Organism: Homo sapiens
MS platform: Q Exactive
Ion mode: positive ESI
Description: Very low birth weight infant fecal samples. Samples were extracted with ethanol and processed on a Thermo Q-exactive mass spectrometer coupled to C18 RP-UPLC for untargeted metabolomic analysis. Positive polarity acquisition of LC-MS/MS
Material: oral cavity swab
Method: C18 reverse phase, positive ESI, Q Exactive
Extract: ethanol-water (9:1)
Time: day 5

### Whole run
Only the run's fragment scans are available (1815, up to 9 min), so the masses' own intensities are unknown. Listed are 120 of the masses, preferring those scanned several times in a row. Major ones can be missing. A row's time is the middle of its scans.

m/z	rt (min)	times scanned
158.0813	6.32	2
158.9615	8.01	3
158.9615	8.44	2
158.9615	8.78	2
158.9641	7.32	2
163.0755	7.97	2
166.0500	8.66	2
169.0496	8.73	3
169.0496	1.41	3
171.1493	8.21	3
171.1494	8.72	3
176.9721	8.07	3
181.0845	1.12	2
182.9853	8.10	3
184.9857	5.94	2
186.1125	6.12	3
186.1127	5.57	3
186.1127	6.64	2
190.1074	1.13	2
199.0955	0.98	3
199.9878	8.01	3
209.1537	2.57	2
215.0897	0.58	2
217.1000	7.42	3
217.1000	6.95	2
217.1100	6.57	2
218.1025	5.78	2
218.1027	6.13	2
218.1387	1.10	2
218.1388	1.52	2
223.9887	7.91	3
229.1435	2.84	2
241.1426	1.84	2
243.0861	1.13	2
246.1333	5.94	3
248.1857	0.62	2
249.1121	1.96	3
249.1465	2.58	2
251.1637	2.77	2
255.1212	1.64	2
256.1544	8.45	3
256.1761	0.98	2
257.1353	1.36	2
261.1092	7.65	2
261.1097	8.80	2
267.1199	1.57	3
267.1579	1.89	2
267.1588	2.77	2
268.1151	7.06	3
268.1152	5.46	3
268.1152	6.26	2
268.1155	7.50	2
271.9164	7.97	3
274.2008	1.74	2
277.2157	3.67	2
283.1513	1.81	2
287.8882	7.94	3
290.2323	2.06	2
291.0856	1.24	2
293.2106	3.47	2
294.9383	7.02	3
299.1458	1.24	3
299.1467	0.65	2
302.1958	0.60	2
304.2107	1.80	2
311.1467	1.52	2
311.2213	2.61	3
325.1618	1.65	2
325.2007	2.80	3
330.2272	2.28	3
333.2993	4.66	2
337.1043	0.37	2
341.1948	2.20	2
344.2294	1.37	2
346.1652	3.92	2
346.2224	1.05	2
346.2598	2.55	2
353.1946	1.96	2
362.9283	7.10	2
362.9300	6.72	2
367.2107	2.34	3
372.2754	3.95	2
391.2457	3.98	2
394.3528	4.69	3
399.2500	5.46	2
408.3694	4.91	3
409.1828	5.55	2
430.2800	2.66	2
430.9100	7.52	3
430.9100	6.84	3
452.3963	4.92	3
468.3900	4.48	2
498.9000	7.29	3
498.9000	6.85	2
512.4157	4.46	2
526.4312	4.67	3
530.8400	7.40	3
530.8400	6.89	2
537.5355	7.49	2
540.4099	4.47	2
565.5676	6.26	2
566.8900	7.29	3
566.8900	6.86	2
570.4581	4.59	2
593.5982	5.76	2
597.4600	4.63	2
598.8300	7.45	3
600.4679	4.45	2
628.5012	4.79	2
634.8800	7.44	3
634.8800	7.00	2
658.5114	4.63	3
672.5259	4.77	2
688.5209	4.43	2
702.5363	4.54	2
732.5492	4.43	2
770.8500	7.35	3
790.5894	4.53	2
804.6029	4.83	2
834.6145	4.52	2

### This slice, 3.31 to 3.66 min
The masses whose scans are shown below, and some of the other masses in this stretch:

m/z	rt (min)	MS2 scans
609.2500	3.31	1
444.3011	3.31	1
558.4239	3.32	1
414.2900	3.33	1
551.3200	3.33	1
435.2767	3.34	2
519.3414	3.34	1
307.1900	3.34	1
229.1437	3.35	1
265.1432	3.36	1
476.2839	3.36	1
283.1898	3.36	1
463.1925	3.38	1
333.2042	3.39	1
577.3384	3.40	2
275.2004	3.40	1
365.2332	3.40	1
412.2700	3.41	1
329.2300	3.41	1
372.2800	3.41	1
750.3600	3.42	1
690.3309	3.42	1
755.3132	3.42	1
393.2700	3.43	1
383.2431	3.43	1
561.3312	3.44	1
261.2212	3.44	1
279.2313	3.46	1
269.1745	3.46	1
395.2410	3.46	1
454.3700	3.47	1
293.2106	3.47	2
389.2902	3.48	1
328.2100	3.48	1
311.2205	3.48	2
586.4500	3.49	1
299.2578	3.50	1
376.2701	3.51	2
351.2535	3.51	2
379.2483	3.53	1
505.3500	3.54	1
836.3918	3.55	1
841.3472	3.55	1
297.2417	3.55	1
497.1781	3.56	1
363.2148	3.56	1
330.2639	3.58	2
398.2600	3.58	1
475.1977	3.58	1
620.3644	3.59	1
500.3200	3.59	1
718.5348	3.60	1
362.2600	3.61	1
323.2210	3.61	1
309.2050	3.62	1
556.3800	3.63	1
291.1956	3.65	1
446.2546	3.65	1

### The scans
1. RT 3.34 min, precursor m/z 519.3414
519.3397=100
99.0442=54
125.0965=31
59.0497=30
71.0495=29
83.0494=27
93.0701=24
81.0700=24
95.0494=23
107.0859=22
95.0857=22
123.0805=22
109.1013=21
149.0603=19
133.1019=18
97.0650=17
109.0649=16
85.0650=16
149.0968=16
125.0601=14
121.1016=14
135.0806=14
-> Fragments with one fitting formula: 149.0968 C10H13O+, 133.1019 C10H13+, 125.0965 C8H13O+, 125.0601 C7H9O2+, 121.1016 C9H13+, 109.1013 C8H13+, 107.0859 C8H11+, 95.0857 C7H11+, 93.0701 C7H9+, 81.0700 C6H9+, 71.0495 C4H7O+, 59.0497 C3H7O+. Ranked ion formulas (unconfirmed): C29H47N2O6+, score 0.12.

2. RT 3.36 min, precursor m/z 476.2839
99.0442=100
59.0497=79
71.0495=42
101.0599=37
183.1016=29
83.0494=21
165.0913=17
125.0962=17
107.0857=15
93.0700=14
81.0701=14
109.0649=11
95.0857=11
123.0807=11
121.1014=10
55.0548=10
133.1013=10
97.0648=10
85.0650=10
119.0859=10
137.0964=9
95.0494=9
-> C23H42NO9+; most likely C23H38O9 as [M+NH4]+. No structure assigned.
Peak formulas, by exact mass: 183.1016 C10H15O3+ | 165.0913 C10H13O2+ | 137.0964 C9H13O+ | 133.1013 C10H13+ | 125.0962 C8H13O+ | 123.0807 C8H11O+ | 121.1014 C9H13+ | 119.0859 C9H11+ | 109.0649 C7H9O+ | 107.0857 C8H11+ | 101.0599 C5H9O2+ | 99.0442 C5H7O2+ | 97.0648 C6H9O+ | 95.0857 C7H11+ | 95.0494 C6H7O+ | 93.0700 C7H9+ | 85.0650 C5H9O+ | 83.0494 C5H7O+ | 81.0701 C6H9+ | 71.0495 C4H7O+ | 59.0497 C3H7O+ | 55.0548 C4H7+

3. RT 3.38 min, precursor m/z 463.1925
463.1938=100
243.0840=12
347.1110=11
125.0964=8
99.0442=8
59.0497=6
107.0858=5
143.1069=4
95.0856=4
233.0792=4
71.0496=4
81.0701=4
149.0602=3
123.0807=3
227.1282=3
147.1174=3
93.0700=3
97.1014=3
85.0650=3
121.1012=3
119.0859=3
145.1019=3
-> Ion formula probably C22H32NaO9+. This scan alone may not settle the call.
Peak formulas, by exact mass: 463.1938 C22H32NaO9+ (precursor) | 347.1110 C16H20NaO7+ | 243.0840 C9H16NaO6+ | 233.0792 C11H14NaO4+ | 227.1282 C12H19O4+ | 149.0602 C9H9O2+ | 147.1174 C11H15+ | 145.1019 C11H13+ | 143.1069 C8H15O2+ | 125.0964 C8H13O+ | 123.0807 C8H11O+ | 121.1012 C9H13+ | 119.0859 C9H11+ | 107.0858 C8H11+ | 99.0442 C5H7O2+ | 97.1014 C7H13+ | 95.0856 C7H11+ | 93.0700 C7H9+ | 85.0650 C5H9O+ | 81.0701 C6H9+ | 71.0496 C4H7O+ | 59.0497 C3H7O+

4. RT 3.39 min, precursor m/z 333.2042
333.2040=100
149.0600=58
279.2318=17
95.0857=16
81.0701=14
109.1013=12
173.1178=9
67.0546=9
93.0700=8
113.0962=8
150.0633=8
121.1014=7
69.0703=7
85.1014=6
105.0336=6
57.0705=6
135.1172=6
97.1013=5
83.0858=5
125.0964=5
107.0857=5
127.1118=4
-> Ion formula probably C18H30NaO4+.
Peak formulas, by exact mass: 333.2040 C18H30NaO4+ (precursor) | 173.1178 C9H17O3+ | 149.0600 C9H9O2+ | 135.1172 C10H15+ | 127.1118 C8H15O+ | 125.0964 C8H13O+ | 121.1014 C9H13+ | 113.0962 C7H13O+ | 109.1013 C8H13+ | 107.0857 C8H11+ | 105.0336 C7H5O+ | 97.1013 C7H13+ | 95.0857 C7H11+ | 93.0700 C7H9+ | 85.1014 C6H13+ | 83.0858 C6H11+ | 81.0701 C6H9+ | 69.0703 C5H9+ | 67.0546 C5H7+ | 57.0705 C4H9+

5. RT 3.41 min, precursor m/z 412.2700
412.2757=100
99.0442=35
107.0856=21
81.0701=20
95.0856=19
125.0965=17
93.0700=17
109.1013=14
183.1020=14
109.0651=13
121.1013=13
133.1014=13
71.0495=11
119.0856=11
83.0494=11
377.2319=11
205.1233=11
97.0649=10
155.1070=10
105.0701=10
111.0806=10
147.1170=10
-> Losses from the precursor: H2O + NH3 to 377.2319. Ranked ion formulas (unconfirmed): C22H38NO6+, score 0.71. Assuming C22H38NO6+: fragments: 377.2319 C22H33O5+, 205.1233 C13H17O2+, 183.1020 C10H15O3+, 155.1070 C9H15O2+, 147.1170 C11H15+, 133.1014 C10H13+, 125.0965 C8H13O+, 121.1013 C9H13+, 119.0856 C9H11+, 111.0806 C7H11O+, 109.1013 C8H13+, 109.0651 C7H9O+, 107.0856 C8H11+, 105.0701 C8H9+, 99.0442 C5H7O2+, 97.0649 C6H9O+, 95.0856 C7H11+, 93.0700 C7H9+, 83.0494 C5H7O+, 81.0701 C6H9+, 71.0495 C4H7O+. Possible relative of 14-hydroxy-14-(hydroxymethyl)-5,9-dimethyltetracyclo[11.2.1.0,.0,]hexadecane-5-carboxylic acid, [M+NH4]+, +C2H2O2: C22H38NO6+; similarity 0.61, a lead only.

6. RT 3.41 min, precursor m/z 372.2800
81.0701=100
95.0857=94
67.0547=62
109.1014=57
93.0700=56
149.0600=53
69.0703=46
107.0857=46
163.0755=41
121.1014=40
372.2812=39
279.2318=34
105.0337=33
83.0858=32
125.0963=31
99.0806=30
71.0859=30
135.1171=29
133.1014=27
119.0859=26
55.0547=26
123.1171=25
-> Fragments with one fitting formula: 135.1171 C10H15+, 133.1014 C10H13+, 123.1171 C9H15+, 121.1014 C9H13+, 119.0859 C9H11+, 109.1014 C8H13+, 107.0857 C8H11+, 95.0857 C7H11+, 93.0700 C7H9+, 83.0858 C6H11+, 81.0701 C6H9+, 71.0859 C5H11+, 69.0703 C5H9+, 67.0547 C5H7+, 55.0547 C4H7+.

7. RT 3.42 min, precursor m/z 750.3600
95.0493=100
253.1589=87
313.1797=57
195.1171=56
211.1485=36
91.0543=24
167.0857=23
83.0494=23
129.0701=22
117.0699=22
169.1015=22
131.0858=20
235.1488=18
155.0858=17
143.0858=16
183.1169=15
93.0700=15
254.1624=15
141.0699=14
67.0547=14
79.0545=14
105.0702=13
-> C34H56NO17+; most likely C34H52O17 as [M+NH4]+. No structure assigned.
Peak formulas, by exact mass: 313.1797 C20H25O3+ | 253.1589 C18H21O+ | 235.1488 C18H19+ | 211.1485 C16H19+ | 195.1171 C15H15+ | 183.1169 C14H15+ | 169.1015 C13H13+ | 167.0857 C13H11+ | 155.0858 C12H11+ | 143.0858 C11H11+ | 141.0699 C11H9+ | 131.0858 C10H11+ | 129.0701 C10H9+ | 117.0699 C9H9+ | 105.0702 C8H9+ | 95.0493 C6H7O+ | 93.0700 C7H9+ | 91.0543 C7H7+ | 83.0494 C5H7O+ | 79.0545 C6H7+ | 67.0547 C5H7+

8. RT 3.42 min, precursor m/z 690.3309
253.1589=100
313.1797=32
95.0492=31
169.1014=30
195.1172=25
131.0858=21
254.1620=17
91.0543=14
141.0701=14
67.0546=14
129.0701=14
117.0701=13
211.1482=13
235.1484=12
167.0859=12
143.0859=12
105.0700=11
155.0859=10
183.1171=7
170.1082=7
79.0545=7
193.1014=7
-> C32H52NO15+; most likely C32H48O15 as [M+NH4]+. No structure assigned.
Peak formulas, by exact mass: 313.1797 C20H25O3+ | 253.1589 C18H21O+ | 235.1484 C18H19+ | 211.1482 C16H19+ | 195.1172 C15H15+ | 193.1014 C15H13+ | 183.1171 C14H15+ | 169.1014 C13H13+ | 167.0859 C13H11+ | 155.0859 C12H11+ | 143.0859 C11H11+ | 141.0701 C11H9+ | 131.0858 C10H11+ | 129.0701 C10H9+ | 117.0701 C9H9+ | 105.0700 C8H9+ | 95.0492 C6H7O+ | 91.0543 C7H7+ | 79.0545 C6H7+ | 67.0546 C5H7+

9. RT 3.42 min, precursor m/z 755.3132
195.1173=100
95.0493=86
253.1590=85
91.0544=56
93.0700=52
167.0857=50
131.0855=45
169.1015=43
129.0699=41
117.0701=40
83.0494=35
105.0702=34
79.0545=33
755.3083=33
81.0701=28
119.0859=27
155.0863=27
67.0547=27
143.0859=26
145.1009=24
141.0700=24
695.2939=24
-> Appears at about the same time as scan 7, and the two masses fit one molecule, C34H52O17, as [M+NH4]+ there and [M+Na]+ here. That would make the ion C34H52NaO17+.
Peak formulas, by exact mass: 755.3083 C34H52NaO17+ (precursor) | 695.2939 C34H47O15+ | 253.1590 C18H21O+ | 195.1173 C15H15+ | 169.1015 C13H13+ | 167.0857 C13H11+ | 155.0863 C12H11+ | 145.1009 C11H13+ | 143.0859 C11H11+ | 141.0700 C11H9+ | 131.0855 C10H11+ | 129.0699 C10H9+ | 119.0859 C9H11+ | 117.0701 C9H9+ | 105.0702 C8H9+ | 95.0493 C6H7O+ | 93.0700 C7H9+ | 91.0544 C7H7+ | 83.0494 C5H7O+ | 81.0701 C6H9+ | 79.0545 C6H7+ | 67.0547 C5H7+

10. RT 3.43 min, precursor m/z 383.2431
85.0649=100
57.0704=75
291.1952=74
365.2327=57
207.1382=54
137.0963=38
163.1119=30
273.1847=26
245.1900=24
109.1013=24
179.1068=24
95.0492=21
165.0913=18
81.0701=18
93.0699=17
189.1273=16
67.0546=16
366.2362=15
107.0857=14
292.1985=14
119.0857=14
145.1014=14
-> Ion formula probably C21H35O6+. This scan alone may not settle the call.
Peak formulas, by exact mass: 365.2327 C21H33O5+ | 291.1952 C18H27O3+ | 273.1847 C18H25O2+ | 245.1900 C17H25O+ | 207.1382 C13H19O2+ | 189.1273 C13H17O+ | 179.1068 C11H15O2+ | 165.0913 C10H13O2+ | 163.1119 C11H15O+ | 145.1014 C11H13+ | 137.0963 C9H13O+ | 119.0857 C9H11+ | 109.1013 C8H13+ | 107.0857 C8H11+ | 95.0492 C6H7O+ | 93.0699 C7H9+ | 85.0649 C5H9O+ | 81.0701 C6H9+ | 67.0546 C5H7+ | 57.0704 C4H9+

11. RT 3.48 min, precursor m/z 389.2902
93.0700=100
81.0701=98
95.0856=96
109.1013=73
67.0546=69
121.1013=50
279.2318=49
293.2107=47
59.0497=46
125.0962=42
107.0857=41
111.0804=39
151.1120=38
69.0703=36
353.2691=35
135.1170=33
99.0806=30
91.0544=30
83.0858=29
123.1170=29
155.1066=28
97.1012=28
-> A weak lead: MG 18:1;O2, C21H40O6, [M+H]+.
Peak formulas, by exact mass: 353.2691 C21H37O4+ | 293.2107 C18H29O3+ | 279.2318 C18H31O2+ | 155.1066 C9H15O2+ | 151.1120 C10H15O+ | 135.1170 C10H15+ | 125.0962 C8H13O+ | 123.1170 C9H15+ | 121.1013 C9H13+ | 111.0804 C7H11O+ | 109.1013 C8H13+ | 107.0857 C8H11+ | 99.0806 C6H11O+ | 97.1012 C7H13+ | 95.0856 C7H11+ | 93.0700 C7H9+ | 91.0544 C7H7+ | 83.0858 C6H11+ | 81.0701 C6H9+ | 69.0703 C5H9+ | 67.0546 C5H7+ | 59.0497 C3H7O+

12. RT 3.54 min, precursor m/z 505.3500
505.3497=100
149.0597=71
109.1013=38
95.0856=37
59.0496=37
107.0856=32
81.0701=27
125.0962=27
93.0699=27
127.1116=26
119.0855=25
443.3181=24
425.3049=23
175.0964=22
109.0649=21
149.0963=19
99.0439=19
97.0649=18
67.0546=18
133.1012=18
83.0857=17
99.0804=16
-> Fragments with one fitting formula: 133.1012 C10H13+, 119.0855 C9H11+, 109.1013 C8H13+, 107.0856 C8H11+, 95.0856 C7H11+, 93.0699 C7H9+, 83.0857 C6H11+, 81.0701 C6H9+, 67.0546 C5H7+, 59.0496 C3H7O+. Ranked ion formulas (unconfirmed): C30H49O6+, score 0.27.

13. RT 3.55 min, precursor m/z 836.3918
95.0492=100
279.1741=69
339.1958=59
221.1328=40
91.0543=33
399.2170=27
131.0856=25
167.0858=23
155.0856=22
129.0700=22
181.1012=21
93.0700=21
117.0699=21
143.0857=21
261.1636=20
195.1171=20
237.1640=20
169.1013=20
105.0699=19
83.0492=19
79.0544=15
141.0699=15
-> Fragments with one fitting formula: 169.1013 C13H13+, 155.0856 C12H11+, 143.0857 C11H11+, 141.0699 C11H9+, 131.0856 C10H11+, 129.0700 C10H9+, 117.0699 C9H9+, 105.0699 C8H9+, 93.0700 C7H9+, 91.0543 C7H7+, 79.0544 C6H7+. Possible markers: 91.0543 (benzyl or tropylium).

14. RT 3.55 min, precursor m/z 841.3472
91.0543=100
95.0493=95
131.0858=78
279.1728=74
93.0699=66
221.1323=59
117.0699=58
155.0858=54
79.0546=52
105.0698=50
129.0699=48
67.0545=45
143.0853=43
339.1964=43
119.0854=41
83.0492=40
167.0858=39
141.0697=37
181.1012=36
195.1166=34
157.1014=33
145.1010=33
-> Fragments with one fitting formula: 157.1014 C12H13+, 155.0858 C12H11+, 145.1010 C11H13+, 143.0853 C11H11+, 141.0697 C11H9+, 131.0858 C10H11+, 129.0699 C10H9+, 119.0854 C9H11+, 117.0699 C9H9+, 105.0698 C8H9+, 93.0699 C7H9+, 91.0543 C7H7+, 79.0546 C6H7+, 67.0545 C5H7+. Possible markers: 91.0543 (benzyl or tropylium).

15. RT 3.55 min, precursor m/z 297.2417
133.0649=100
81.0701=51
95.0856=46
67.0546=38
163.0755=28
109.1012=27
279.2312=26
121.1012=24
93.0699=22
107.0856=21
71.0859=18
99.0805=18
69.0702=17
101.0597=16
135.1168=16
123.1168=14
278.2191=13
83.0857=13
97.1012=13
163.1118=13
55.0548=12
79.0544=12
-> Ion formula C18H33O3+; adduct and structure open. This scan alone may not settle the call.
Peak formulas, by exact mass: 279.2312 C18H31O2+ | 163.1118 C11H15O+ | 135.1168 C10H15+ | 133.0649 C9H9O+ | 123.1168 C9H15+ | 121.1012 C9H13+ | 109.1012 C8H13+ | 107.0856 C8H11+ | 101.0597 C5H9O2+ | 99.0805 C6H11O+ | 97.1012 C7H13+ | 95.0856 C7H11+ | 93.0699 C7H9+ | 83.0857 C6H11+ | 81.0701 C6H9+ | 79.0544 C6H7+ | 71.0859 C5H11+ | 69.0702 C5H9+ | 67.0546 C5H7+ | 55.0548 C4H7+

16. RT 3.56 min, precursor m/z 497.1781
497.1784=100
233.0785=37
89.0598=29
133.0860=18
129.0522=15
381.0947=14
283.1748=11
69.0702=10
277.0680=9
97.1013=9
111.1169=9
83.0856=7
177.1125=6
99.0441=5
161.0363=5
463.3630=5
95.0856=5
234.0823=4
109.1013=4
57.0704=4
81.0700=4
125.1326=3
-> C25H30NaO9+; most likely C25H30O9 as [M+Na]+. No structure assigned. This scan alone may not settle the call.
Peak formulas, by exact mass: 497.1784 C25H30NaO9+ (precursor) | 381.0947 C19H18NaO7+ | 277.0680 C12H14NaO6+ | 233.0785 C11H14NaO4+ | 177.1125 C8H17O4+ | 133.0860 C6H13O3+ | 129.0522 C4H10NaO3+ | 125.1326 C9H17+ | 111.1169 C8H15+ | 109.1013 C8H13+ | 99.0441 C5H7O2+ | 97.1013 C7H13+ | 95.0856 C7H11+ | 89.0598 C4H9O2+ | 83.0856 C6H11+ | 81.0700 C6H9+ | 69.0702 C5H9+ | 57.0704 C4H9+

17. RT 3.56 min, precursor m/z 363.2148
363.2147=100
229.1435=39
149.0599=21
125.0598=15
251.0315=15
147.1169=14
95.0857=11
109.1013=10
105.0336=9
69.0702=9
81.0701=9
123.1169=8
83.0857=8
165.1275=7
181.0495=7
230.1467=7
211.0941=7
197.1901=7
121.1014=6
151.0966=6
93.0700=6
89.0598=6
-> Ion formula probably C19H32NaO5+. Another ion of the same compound would help confirm this.
Peak formulas, by exact mass: 363.2147 C19H32NaO5+ (precursor) | 229.1435 C12H21O4+ | 211.0941 C9H16NaO4+ | 197.1901 C13H25O+ | 181.0495 C9H9O4+ | 165.1275 C11H17O+ | 151.0966 C6H15O4+ | 149.0599 C9H9O2+ | 147.1169 C11H15+ | 125.0598 C7H9O2+ | 123.1169 C9H15+ | 121.1014 C9H13+ | 109.1013 C8H13+ | 105.0336 C7H5O+ | 95.0857 C7H11+ | 93.0700 C7H9+ | 83.0857 C6H11+ | 81.0701 C6H9+ | 69.0702 C5H9+

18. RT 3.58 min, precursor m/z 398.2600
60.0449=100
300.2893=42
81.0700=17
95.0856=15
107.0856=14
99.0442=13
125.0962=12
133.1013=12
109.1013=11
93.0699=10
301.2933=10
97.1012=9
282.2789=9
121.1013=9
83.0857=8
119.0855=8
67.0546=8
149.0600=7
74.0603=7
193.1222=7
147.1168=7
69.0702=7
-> Fragments with one fitting formula: 147.1168 C11H15+, 133.1013 C10H13+, 121.1013 C9H13+, 119.0855 C9H11+, 109.1013 C8H13+, 107.0856 C8H11+, 97.1012 C7H13+, 95.0856 C7H11+, 93.0699 C7H9+, 83.0857 C6H11+, 81.0700 C6H9+, 74.0603 C3H8NO+, 69.0702 C5H9+, 67.0546 C5H7+, 60.0449 C2H6NO+.

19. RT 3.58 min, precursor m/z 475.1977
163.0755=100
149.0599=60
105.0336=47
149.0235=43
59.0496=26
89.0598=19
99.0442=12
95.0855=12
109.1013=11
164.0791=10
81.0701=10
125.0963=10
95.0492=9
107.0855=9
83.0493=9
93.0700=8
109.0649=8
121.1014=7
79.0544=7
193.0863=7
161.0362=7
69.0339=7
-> Appears at about the same time as scan 16, and together they fit one molecule, C25H30O9, as [M+Na]+ there and [M+H]+ here. Tentatively O=C(OCCOCCOCCOCCOCCOC(=O)c1ccccc1)C(=O)c1ccccc1 or a related isomer (C25H30O9, [M+H]+).
Peak formulas, by exact mass: 193.0863 C11H13O3+ | 163.0755 C10H11O2+ | 149.0599 C9H9O2+ | 149.0235 C8H5O3+ | 125.0963 C8H13O+ | 121.1014 C9H13+ | 109.1013 C8H13+ | 109.0649 C7H9O+ | 107.0855 C8H11+ | 105.0336 C7H5O+ | 99.0442 C5H7O2+ | 95.0855 C7H11+ | 95.0492 C6H7O+ | 93.0700 C7H9+ | 89.0598 C4H9O2+ | 83.0493 C5H7O+ | 81.0701 C6H9+ | 79.0544 C6H7+ | 69.0339 C4H5O+ | 59.0496 C3H7O+
Ranked candidates for C25H30O9 [M+H]+: O=C(OCCOCCOCCOCCOCCOC(=O)c1ccccc1)C(=O)c1ccccc1, p=0.16 | something else, p=0.84

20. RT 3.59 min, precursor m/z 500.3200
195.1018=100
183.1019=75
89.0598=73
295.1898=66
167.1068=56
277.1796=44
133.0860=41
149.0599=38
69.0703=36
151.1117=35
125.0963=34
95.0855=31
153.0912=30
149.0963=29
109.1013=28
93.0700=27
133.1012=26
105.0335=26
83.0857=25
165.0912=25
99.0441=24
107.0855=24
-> C26H46NO8+; most likely C26H42O8 as [M+NH4]+. No structure assigned. This scan alone may not settle the call.
Peak formulas, by exact mass: 295.1898 C17H27O4+ | 277.1796 C17H25O3+ | 195.1018 C11H15O3+ | 183.1019 C10H15O3+ | 167.1068 C10H15O2+ | 165.0912 C10H13O2+ | 153.0912 C9H13O2+ | 151.1117 C10H15O+ | 149.0963 C10H13O+ | 149.0599 C9H9O2+ | 133.1012 C10H13+ | 133.0860 C6H13O3+ | 125.0963 C8H13O+ | 109.1013 C8H13+ | 107.0855 C8H11+ | 105.0335 C7H5O+ | 99.0441 C5H7O2+ | 95.0855 C7H11+ | 93.0700 C7H9+ | 89.0598 C4H9O2+ | 83.0857 C6H11+ | 69.0703 C5H9+

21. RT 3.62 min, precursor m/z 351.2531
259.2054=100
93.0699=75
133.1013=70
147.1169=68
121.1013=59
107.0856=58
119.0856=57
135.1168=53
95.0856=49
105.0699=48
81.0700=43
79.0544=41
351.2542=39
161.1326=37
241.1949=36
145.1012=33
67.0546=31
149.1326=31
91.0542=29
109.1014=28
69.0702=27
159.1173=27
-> C21H35O4+; most likely C21H34O4 as [M+H]+. No structure assigned.
Peak formulas, by exact mass: 351.2542 C21H35O4+ (precursor) | 259.2054 C18H27O+ | 241.1949 C18H25+ | 161.1326 C12H17+ | 159.1173 C12H15+ | 149.1326 C11H17+ | 147.1169 C11H15+ | 145.1012 C11H13+ | 135.1168 C10H15+ | 133.1013 C10H13+ | 121.1013 C9H13+ | 119.0856 C9H11+ | 109.1014 C8H13+ | 107.0856 C8H11+ | 105.0699 C8H9+ | 95.0856 C7H11+ | 93.0699 C7H9+ | 91.0542 C7H7+ | 81.0700 C6H9+ | 79.0544 C6H7+ | 69.0702 C5H9+ | 67.0546 C5H7+

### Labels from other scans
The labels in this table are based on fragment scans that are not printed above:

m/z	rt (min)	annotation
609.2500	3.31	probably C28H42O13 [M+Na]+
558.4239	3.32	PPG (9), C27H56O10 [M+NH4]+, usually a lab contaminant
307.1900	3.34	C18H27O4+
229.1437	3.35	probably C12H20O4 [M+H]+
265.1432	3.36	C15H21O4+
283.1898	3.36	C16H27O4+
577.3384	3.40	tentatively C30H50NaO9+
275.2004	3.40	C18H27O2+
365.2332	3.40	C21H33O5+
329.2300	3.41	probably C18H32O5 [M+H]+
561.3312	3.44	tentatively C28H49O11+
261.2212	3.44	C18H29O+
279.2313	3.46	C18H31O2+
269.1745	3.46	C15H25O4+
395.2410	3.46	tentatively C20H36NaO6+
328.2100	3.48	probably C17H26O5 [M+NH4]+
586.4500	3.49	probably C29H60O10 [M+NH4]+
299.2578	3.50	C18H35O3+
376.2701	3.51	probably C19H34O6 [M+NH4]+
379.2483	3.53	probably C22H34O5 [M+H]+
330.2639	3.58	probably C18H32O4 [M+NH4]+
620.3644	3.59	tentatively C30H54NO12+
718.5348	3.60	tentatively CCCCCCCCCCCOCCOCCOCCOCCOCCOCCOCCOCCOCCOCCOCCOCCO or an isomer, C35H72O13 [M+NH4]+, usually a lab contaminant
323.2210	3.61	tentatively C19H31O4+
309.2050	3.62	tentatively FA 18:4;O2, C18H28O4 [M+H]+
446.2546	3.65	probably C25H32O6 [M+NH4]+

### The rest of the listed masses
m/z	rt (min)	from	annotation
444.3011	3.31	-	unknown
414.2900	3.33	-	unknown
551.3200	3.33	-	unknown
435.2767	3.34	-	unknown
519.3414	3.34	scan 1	unknown
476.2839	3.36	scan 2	probably C23H38O9 [M+NH4]+
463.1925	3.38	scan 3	tentatively C22H32NaO9+
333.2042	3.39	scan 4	tentatively C18H30NaO4+
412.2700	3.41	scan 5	unknown
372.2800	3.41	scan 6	unknown
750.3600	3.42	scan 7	probably C34H52O17 [M+NH4]+
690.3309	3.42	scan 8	probably C32H48O15 [M+NH4]+
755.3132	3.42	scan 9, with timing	probably [M+Na]+ of the molecule that gives 750.3600 (C34H52O17)
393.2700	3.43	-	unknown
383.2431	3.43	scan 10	tentatively C21H35O6+
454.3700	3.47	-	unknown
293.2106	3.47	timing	probably [M+H-2H2O]+ of the molecule that gives 329.2300 (C18H32O5)
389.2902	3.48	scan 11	tentatively MG 18:1;O2, C21H40O6 [M+H]+
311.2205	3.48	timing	probably [M+H-H2O]+ of the molecule that gives 329.2300 (C18H32O5)
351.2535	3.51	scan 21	probably C21H34O4 [M+H]+
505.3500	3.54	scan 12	unknown
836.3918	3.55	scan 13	unknown
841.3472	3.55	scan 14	unknown
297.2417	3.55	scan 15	probably C18H33O3+
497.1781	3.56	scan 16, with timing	probably [M+Na]+ of the molecule that gives 475.1977 (C25H30O9), usually a lab contaminant
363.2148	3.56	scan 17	tentatively C19H32NaO5+
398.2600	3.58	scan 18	unknown
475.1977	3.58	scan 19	tentatively O=C(OCCOCCOCCOCCOCCOC(=O)c1ccccc1)C(=O)c1ccccc1 or an isomer, C25H30O9 [M+H]+, usually a lab contaminant
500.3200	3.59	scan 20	probably C26H42O8 [M+NH4]+
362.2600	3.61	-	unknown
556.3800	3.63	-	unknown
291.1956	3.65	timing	probably [M+H-H2O]+ of the molecule that gives 309.2050 (tentatively FA 18:4;O2)

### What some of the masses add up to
- At 3.41 min, 3 masses probably come from one molecule, C18H32O5: 329.2300 [M+H]+, 311.2205 [M+H-H2O]+ and 293.2106 [M+H-2H2O]+.
- At 3.42 min, 2 masses probably come from one molecule, C34H52O17: 750.3600 [M+NH4]+ and 755.3132 [M+Na]+.
- At 3.58 min, 2 masses probably come from one molecule, tentatively O=C(OCCOCCOCCOCCOCCOC(=O)c1ccccc1)C(=O)c1ccccc1 or an isomer (C25H30O9), usually a lab contaminant: 475.1977 [M+H]+ and 497.1781 [M+Na]+.
- At 3.62 min, 2 masses probably come from one molecule, tentatively FA 18:4;O2 (C18H28O4): 309.2050 [M+H]+ and 291.1956 [M+H-H2O]+.